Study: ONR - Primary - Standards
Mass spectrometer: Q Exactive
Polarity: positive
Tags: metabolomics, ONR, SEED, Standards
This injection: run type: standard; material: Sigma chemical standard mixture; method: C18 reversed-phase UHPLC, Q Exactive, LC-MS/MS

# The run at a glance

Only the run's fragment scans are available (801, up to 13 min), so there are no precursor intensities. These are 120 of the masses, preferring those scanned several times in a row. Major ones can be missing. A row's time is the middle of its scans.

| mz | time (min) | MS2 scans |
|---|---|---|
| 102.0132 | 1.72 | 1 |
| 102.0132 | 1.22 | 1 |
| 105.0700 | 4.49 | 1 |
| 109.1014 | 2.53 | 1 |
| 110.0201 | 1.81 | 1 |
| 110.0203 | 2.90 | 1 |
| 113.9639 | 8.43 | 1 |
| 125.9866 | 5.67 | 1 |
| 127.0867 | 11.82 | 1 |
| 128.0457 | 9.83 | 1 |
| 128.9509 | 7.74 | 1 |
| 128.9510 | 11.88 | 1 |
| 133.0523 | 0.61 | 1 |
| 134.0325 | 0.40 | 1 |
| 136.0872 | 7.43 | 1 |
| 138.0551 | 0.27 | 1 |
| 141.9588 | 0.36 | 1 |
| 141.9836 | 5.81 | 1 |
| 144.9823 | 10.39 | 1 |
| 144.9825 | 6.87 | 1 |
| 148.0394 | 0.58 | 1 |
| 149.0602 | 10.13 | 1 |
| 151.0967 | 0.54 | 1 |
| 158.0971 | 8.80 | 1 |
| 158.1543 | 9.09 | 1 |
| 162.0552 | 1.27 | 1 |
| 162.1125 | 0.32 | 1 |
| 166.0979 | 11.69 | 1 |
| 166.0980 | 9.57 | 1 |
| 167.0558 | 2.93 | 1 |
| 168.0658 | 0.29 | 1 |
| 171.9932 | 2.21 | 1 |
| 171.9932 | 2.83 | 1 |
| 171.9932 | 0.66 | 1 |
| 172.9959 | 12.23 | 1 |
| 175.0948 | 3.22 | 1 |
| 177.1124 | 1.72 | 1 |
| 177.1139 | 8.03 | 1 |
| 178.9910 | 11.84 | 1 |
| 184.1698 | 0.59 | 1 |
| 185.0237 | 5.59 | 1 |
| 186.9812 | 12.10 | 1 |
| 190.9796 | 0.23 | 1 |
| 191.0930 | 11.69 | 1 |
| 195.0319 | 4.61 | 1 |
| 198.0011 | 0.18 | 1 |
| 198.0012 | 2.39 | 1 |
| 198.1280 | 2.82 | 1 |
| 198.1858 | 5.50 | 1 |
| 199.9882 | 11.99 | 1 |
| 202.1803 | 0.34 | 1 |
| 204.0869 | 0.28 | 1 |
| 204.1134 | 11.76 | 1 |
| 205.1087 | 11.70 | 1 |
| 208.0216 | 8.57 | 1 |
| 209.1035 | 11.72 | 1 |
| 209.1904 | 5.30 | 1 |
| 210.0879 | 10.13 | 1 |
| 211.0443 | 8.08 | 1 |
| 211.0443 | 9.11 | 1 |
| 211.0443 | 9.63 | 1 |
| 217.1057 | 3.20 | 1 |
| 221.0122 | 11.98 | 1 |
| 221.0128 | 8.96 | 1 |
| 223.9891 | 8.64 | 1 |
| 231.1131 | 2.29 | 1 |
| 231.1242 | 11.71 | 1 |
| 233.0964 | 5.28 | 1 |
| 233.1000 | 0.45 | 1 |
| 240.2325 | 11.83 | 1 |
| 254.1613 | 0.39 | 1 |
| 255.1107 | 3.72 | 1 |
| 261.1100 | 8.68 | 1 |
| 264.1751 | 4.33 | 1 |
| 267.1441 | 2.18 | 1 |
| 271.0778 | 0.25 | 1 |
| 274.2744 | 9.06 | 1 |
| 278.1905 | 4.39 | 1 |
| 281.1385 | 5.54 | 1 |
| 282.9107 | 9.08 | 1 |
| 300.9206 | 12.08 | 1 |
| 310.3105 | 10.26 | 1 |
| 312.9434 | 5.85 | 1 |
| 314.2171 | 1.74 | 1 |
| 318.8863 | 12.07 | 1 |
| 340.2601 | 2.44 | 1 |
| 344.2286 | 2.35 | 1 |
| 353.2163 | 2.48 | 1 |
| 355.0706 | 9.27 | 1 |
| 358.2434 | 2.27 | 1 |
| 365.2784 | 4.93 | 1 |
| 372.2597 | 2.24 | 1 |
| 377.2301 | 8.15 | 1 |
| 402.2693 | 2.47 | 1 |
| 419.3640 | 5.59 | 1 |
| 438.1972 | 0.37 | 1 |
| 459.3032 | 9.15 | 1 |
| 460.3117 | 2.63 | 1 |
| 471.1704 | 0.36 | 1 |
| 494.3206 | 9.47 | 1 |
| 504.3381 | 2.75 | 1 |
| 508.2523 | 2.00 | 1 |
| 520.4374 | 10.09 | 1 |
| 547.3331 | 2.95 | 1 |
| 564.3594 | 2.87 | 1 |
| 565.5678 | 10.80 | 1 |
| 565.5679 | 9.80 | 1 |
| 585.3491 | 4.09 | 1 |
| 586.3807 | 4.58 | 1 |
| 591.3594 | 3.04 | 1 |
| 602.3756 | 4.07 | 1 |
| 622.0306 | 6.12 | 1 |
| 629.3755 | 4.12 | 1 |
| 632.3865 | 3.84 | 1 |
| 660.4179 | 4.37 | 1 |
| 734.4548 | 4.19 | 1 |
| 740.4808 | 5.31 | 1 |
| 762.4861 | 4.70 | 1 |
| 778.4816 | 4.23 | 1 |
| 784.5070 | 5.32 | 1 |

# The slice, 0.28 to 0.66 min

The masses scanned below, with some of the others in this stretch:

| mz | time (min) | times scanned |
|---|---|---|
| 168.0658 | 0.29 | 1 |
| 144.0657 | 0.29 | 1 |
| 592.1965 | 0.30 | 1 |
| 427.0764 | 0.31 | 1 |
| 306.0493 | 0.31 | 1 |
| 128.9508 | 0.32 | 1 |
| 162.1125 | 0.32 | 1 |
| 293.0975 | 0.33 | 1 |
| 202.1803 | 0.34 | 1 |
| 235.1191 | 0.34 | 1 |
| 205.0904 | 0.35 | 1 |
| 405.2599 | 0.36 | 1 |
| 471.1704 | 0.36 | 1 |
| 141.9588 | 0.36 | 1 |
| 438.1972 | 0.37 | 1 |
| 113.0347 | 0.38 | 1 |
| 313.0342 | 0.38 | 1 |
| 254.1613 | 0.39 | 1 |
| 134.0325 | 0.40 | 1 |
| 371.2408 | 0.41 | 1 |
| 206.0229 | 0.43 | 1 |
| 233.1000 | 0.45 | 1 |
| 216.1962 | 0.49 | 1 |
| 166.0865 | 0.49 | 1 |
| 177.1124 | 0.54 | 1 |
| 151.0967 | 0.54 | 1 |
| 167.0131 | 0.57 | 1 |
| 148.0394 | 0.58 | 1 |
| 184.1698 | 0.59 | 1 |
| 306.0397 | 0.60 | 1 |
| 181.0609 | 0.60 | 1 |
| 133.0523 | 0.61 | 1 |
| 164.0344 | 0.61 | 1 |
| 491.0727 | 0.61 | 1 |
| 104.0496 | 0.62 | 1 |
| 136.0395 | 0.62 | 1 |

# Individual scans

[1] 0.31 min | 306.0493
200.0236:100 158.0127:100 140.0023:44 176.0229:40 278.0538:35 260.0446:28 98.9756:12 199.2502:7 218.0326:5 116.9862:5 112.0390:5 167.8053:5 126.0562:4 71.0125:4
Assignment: Likely metal adduct ion. (p = 0.52)

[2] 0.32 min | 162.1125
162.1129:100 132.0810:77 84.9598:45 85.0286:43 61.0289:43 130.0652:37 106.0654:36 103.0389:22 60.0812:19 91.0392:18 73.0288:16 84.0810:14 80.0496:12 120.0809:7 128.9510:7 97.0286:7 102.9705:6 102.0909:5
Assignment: Best ion formula, uncertain: C7H16NO3+.

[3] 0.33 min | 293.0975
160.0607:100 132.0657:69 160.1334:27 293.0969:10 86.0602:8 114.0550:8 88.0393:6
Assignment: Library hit: EDTA; C10H16N2O8; [M+H]+; O=C(O)CN(CCN(CC(=O)O)CC(=O)O)CC(=O)O.
Peak formulas, by exact mass:
m/z 86.0602 C4H8NO+
m/z 88.0393 C3H6NO2+
m/z 114.0550 C5H8NO2+
m/z 132.0657 C5H10NO3+
m/z 160.0607 C6H10NO4+ (piece *CCN(CC(=O)O)CC(=O)O)
m/z 293.0969 precursor

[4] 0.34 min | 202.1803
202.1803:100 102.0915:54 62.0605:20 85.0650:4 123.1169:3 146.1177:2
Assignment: [M+H]+, C11H23NO2, CC1(C)CC(O)CC(C)(C)N1CCO, 4-Hydroxy-1-(2-hydroxyethyl)-2,2,6,6-tetramethylpiperidine [level 2].
Peak formulas, by exact mass:
m/z 62.0605 C2H8NO+
m/z 85.0650 C5H9O+
m/z 102.0915 C5H12NO+
m/z 123.1169 C9H15+
m/z 146.1177 C7H16NO2+ (C4H8 lost)
m/z 202.1803 precursor

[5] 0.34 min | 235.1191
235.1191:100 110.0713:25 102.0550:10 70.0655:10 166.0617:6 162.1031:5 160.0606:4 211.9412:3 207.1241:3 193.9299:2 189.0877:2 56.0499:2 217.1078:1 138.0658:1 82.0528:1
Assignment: Level 3: C11H14N4O2 | [M+H]+ | Cyclo(his-pro) or isomer | O=C1NC(Cc2cnc[nH]2)C(=O)N2CCCC12.
Peak formulas, by exact mass:
m/z 70.0655 C4H8N+
m/z 110.0713 C5H8N3+
m/z 138.0658 C6H8N3O+ (C5H7NO lost)
m/z 162.1031 C9H12N3+ (C2H3NO2 lost)
m/z 166.0617 C7H8N3O2+ (C4H7N lost)
m/z 207.1241 C10H15N4O+ (CO lost)
m/z 217.1078 C11H13N4O+ (H2O lost)
m/z 235.1191 precursor

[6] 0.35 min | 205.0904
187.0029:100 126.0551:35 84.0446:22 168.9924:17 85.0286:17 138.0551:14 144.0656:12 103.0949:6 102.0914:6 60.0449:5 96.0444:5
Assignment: Ion formula C8H14NO5+; adduct and structure open. What was isolated is the M+1 isotope of that ion.

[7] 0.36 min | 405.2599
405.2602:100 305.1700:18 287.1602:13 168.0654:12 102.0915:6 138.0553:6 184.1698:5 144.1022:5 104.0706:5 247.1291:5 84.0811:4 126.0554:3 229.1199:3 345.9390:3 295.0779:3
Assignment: Low-mass fragments fit 144.1022 C7H14NO2+, 138.0553 C7H8NO2+, 126.0554 C6H8NO2+, 104.0706 C4H10NO2+, 102.0915 C5H12NO+, 84.0811 C5H10N+. No formula scored well. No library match.

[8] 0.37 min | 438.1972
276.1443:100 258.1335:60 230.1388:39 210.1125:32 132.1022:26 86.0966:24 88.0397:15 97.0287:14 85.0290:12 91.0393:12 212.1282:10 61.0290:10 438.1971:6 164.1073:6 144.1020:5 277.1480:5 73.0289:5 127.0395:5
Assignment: Ion formula C18H32NO11+; adduct and structure open. (p = 0.92).
Peak formulas, by exact mass:
m/z 61.0290 C2H5O2+
m/z 73.0289 C3H5O2+
m/z 85.0290 C4H5O2+
m/z 86.0966 C5H12N+
m/z 88.0397 C3H6NO2+
m/z 91.0393 C3H7O3+
m/z 97.0287 C5H5O2+
m/z 127.0395 C6H7O3+
m/z 132.1022 C6H14NO2+
m/z 144.1020 C7H14NO2+
m/z 164.1073 C10H14NO+
m/z 210.1125 C11H16NO3+
m/z 212.1282 C11H18NO3+
m/z 230.1388 C11H20NO4+
m/z 258.1335 C12H20NO5+
m/z 276.1443 C12H22NO6+
m/z 438.1971 precursor

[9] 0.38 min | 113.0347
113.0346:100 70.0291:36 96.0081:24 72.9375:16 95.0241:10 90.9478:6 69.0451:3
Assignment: C4H4N2O2, seen as [M+H]+. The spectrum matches Uracil, O=c1cc[nH]c(=O)[nH]1 (MSI level 2).
Peak formulas, by exact mass:
m/z 69.0451 C3H5N2+ (CO2 lost)
m/z 70.0291 C3H4NO+ (HNCO lost)
m/z 95.0241 C4H3N2O+ (H2O lost)
m/z 96.0081 C4H2NO2+ (NH3 lost)
m/z 113.0346 precursor

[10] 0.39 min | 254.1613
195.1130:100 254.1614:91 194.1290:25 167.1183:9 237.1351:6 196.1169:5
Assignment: Ion formula C11H20N5O2+; adduct and structure open. (p = 1.00).
Peak formulas, by exact mass:
m/z 167.1183 C9H15N2O+ (C2H5N3O lost)
m/z 194.1290 C10H16N3O+ (CH4N2O lost)
m/z 195.1130 C10H15N2O2+ (CH5N3 lost)
m/z 237.1351 C11H17N4O2+ (NH3 lost)
m/z 254.1614 precursor

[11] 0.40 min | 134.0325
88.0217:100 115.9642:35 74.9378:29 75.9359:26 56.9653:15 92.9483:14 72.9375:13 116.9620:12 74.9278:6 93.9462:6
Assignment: Ion formula C4H5N3NaO+; adduct and structure open. Another ion of the same compound would help confirm this. Much of the strong signal is not assigned to this ion.

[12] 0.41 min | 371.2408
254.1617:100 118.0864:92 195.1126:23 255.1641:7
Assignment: Low-mass fragments fit 118.0864 C5H12NO2+. No formula scored well. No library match.

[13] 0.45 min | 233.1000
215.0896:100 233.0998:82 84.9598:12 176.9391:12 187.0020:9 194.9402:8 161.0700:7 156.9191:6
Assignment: Precursor loses H2O to 215.0896. Candidate ion formulas, none certain: C14H17OS+ 0.78. Top candidate: [M+H]+ of C14H16OS. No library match.

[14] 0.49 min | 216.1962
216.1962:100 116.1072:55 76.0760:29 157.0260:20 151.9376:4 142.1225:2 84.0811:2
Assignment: Ion C12H26NO2+, likely [M+H]+ of C12H25NO2; structure open. (p = 0.97).
Peak formulas, by exact mass:
m/z 76.0760 C3H10NO+
m/z 84.0811 C5H10N+
m/z 116.1072 C6H14NO+
m/z 142.1225 C8H16NO+ (C4H10O lost)
m/z 216.1962 precursor

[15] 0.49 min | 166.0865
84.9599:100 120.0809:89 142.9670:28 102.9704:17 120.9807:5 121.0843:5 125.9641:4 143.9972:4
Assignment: Ion formula C9H12NO2+; adduct and structure open. Much of the strong signal is not assigned to this ion.

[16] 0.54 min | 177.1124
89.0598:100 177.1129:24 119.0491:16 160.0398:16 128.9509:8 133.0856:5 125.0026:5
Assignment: Ion formula C8H17O4+; adduct and structure open. (p = 1.00).
Peak formulas, by exact mass:
m/z 89.0598 C4H9O2+ (C4H8O2 lost)
m/z 133.0856 C6H13O3+ (C2H4O lost)
m/z 177.1129 precursor

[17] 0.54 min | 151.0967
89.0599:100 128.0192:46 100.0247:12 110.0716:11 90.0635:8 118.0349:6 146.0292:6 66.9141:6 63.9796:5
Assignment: Likely Triethylene glycol, OCCOCCOCCO (C6H14O4, [M+H]+). (p = 0.78).
Candidates for C6H14O4 [M+H]+, with the chance of each:
Triethylene glycol, OCCOCCOCCO 0.78
something else 0.22
Peak formulas, by exact mass:
m/z 89.0599 C4H9O2+ (piece *CCOCCO)

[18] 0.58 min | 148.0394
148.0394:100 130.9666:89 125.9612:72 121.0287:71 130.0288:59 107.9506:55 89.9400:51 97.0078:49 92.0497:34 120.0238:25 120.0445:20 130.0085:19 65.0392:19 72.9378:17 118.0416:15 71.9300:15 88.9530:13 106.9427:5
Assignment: Ion C8H6NO2+, likely [M+H]+ of C8H5NO2; structure open.

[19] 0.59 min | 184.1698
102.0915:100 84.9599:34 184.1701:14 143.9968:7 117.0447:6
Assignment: Ion C11H22NO+, likely [M+H]+ of C11H21NO; structure open. (p = 0.79).
Peak formulas, by exact mass:
m/z 102.0915 C5H12NO+ (C6H10 lost)
m/z 184.1701 precursor

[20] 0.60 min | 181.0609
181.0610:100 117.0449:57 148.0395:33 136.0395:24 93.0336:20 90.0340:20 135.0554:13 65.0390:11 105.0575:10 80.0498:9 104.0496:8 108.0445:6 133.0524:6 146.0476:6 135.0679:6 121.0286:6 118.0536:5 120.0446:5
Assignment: Ion C8H9N2O3+, likely [M+H]+ of C8H8N2O3; structure open. (p = 0.83).
Peak formulas, by exact mass:
m/z 65.0390 C5H5+
m/z 80.0498 C5H6N+
m/z 90.0340 C6H4N+ (C2H5NO3 lost)
m/z 93.0336 C6H5O+ (C2H4N2O2 lost)
m/z 104.0496 C7H6N+ (CH3NO3 lost)
m/z 105.0575 C7H7N+•
m/z 108.0445 C6H6NO+ (C2H3NO2 lost)
m/z 117.0449 C7H5N2+ (CH2O2 + H2O lost)
m/z 120.0446 C7H6NO+ (CH3NO2 lost)
m/z 121.0286 C7H5O2+ (CH4N2O lost)
m/z 135.0554 C7H7N2O+ (CH2O2 lost)
m/z 136.0395 C7H6NO2+ (CH3NO lost)
m/z 146.0476 C8H6N2O+•
m/z 181.0610 precursor

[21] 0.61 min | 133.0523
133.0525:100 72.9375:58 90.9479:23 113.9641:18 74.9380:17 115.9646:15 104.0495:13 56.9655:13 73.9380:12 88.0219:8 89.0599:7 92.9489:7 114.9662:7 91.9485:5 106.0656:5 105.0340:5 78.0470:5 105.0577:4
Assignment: Low-mass fragments fit 104.0495 C7H6N+. No formula scored well. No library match.

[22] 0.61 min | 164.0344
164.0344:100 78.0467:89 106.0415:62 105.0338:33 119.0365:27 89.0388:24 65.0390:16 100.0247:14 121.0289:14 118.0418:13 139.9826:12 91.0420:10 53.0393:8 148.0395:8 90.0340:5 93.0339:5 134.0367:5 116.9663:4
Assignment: Ion formula C8H6NO3+; adduct and structure open. (p = 0.99).
Peak formulas, by exact mass:
m/z 65.0390 C5H5+ (C3HNO3 lost)
m/z 78.0467 C6H6+•
m/z 89.0388 C7H5+ (CHNO3 lost)
m/z 90.0340 C6H4N+ (C2H2O3 lost)
m/z 91.0420 C6H5N+•
m/z 93.0339 C6H5O+ (C2HNO2 lost)
m/z 105.0338 C7H5O+ (CHNO2 lost)
m/z 106.0415 C7H6O+•
m/z 119.0365 C7H5NO+•
m/z 121.0289 C7H5O2+ (HNCO lost)
m/z 164.0344 precursor

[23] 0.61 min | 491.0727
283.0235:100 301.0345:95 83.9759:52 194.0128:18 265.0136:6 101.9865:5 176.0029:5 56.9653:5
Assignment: Candidate ion formulas, none certain: C21H21ClNaO10+ 0.17. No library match.

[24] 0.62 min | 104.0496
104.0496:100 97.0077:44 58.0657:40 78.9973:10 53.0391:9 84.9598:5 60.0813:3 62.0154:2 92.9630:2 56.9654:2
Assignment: Best ion formula, uncertain: C7H6N+. May be an in-source fragment.

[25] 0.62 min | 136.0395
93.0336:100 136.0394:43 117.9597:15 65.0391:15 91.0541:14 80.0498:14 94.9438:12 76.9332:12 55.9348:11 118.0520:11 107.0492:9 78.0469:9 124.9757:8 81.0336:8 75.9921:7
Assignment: Ion C7H6NO2+, likely [M+H]+ of C7H5NO2; structure open. (p = 0.93).
Peak formulas, by exact mass:
m/z 65.0391 C5H5+ (C2HNO2 lost)
m/z 80.0498 C5H6N+ (C2O2 lost)
m/z 81.0336 C5H5O+ (C2HNO lost)
m/z 93.0336 C6H5O+ (HNCO lost)
m/z 136.0394 precursor

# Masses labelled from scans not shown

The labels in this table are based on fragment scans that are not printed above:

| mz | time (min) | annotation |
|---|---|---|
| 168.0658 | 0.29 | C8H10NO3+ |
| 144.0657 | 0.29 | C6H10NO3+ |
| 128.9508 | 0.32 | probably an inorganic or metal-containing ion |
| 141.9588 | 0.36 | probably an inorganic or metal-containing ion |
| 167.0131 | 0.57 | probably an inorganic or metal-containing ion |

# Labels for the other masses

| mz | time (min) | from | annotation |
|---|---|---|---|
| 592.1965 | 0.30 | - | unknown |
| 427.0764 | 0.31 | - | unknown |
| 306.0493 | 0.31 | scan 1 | probably a metal adduct ion |
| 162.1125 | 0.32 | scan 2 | tentatively C7H16NO3+ |
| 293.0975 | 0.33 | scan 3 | putatively EDTA, C10H16N2O8 [M+H]+, usually a lab contaminant |
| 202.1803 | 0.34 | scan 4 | putatively 4-Hydroxy-1-(2-hydroxyethyl)-2,2,6,6-tetramethylpiperidine, C11H23NO2 [M+H]+, usually a lab contaminant |
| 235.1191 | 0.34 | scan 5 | tentatively Cyclo(his-pro) or an isomer, C11H14N4O2 [M+H]+ |
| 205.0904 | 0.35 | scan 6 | perhaps an isotope peak of C8H14NO5+ |
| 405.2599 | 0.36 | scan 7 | unknown |
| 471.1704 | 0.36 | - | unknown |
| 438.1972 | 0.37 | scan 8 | C18H32NO11+ |
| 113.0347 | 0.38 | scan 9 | putatively Uracil, C4H4N2O2 [M+H]+ |
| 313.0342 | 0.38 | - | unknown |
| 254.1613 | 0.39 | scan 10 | C11H20N5O2+ |
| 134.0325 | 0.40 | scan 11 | probably C4H5N3NaO+ (the spectrum may be mixed) |
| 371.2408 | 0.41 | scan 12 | unknown |
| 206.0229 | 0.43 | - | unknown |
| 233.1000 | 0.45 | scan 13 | unknown |
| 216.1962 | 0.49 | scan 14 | probably C12H25NO2 [M+H]+ |
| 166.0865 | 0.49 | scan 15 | probably C9H12NO2+ (the spectrum may be mixed) |
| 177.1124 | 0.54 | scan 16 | C8H17O4+ |
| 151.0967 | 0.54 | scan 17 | likely Triethylene glycol, C6H14O4 [M+H]+, usually a lab contaminant |
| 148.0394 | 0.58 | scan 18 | probably C8H5NO2 [M+H]+ |
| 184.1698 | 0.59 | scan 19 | probably C11H21NO [M+H]+ |
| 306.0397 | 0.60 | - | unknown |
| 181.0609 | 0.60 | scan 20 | probably C8H8N2O3 [M+H]+ |
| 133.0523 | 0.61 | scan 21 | unknown |
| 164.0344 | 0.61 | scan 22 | C8H6NO3+ |
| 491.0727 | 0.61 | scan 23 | unknown |
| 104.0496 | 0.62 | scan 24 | tentatively C7H6N+ |
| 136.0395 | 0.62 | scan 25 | probably C7H5NO2 [M+H]+ |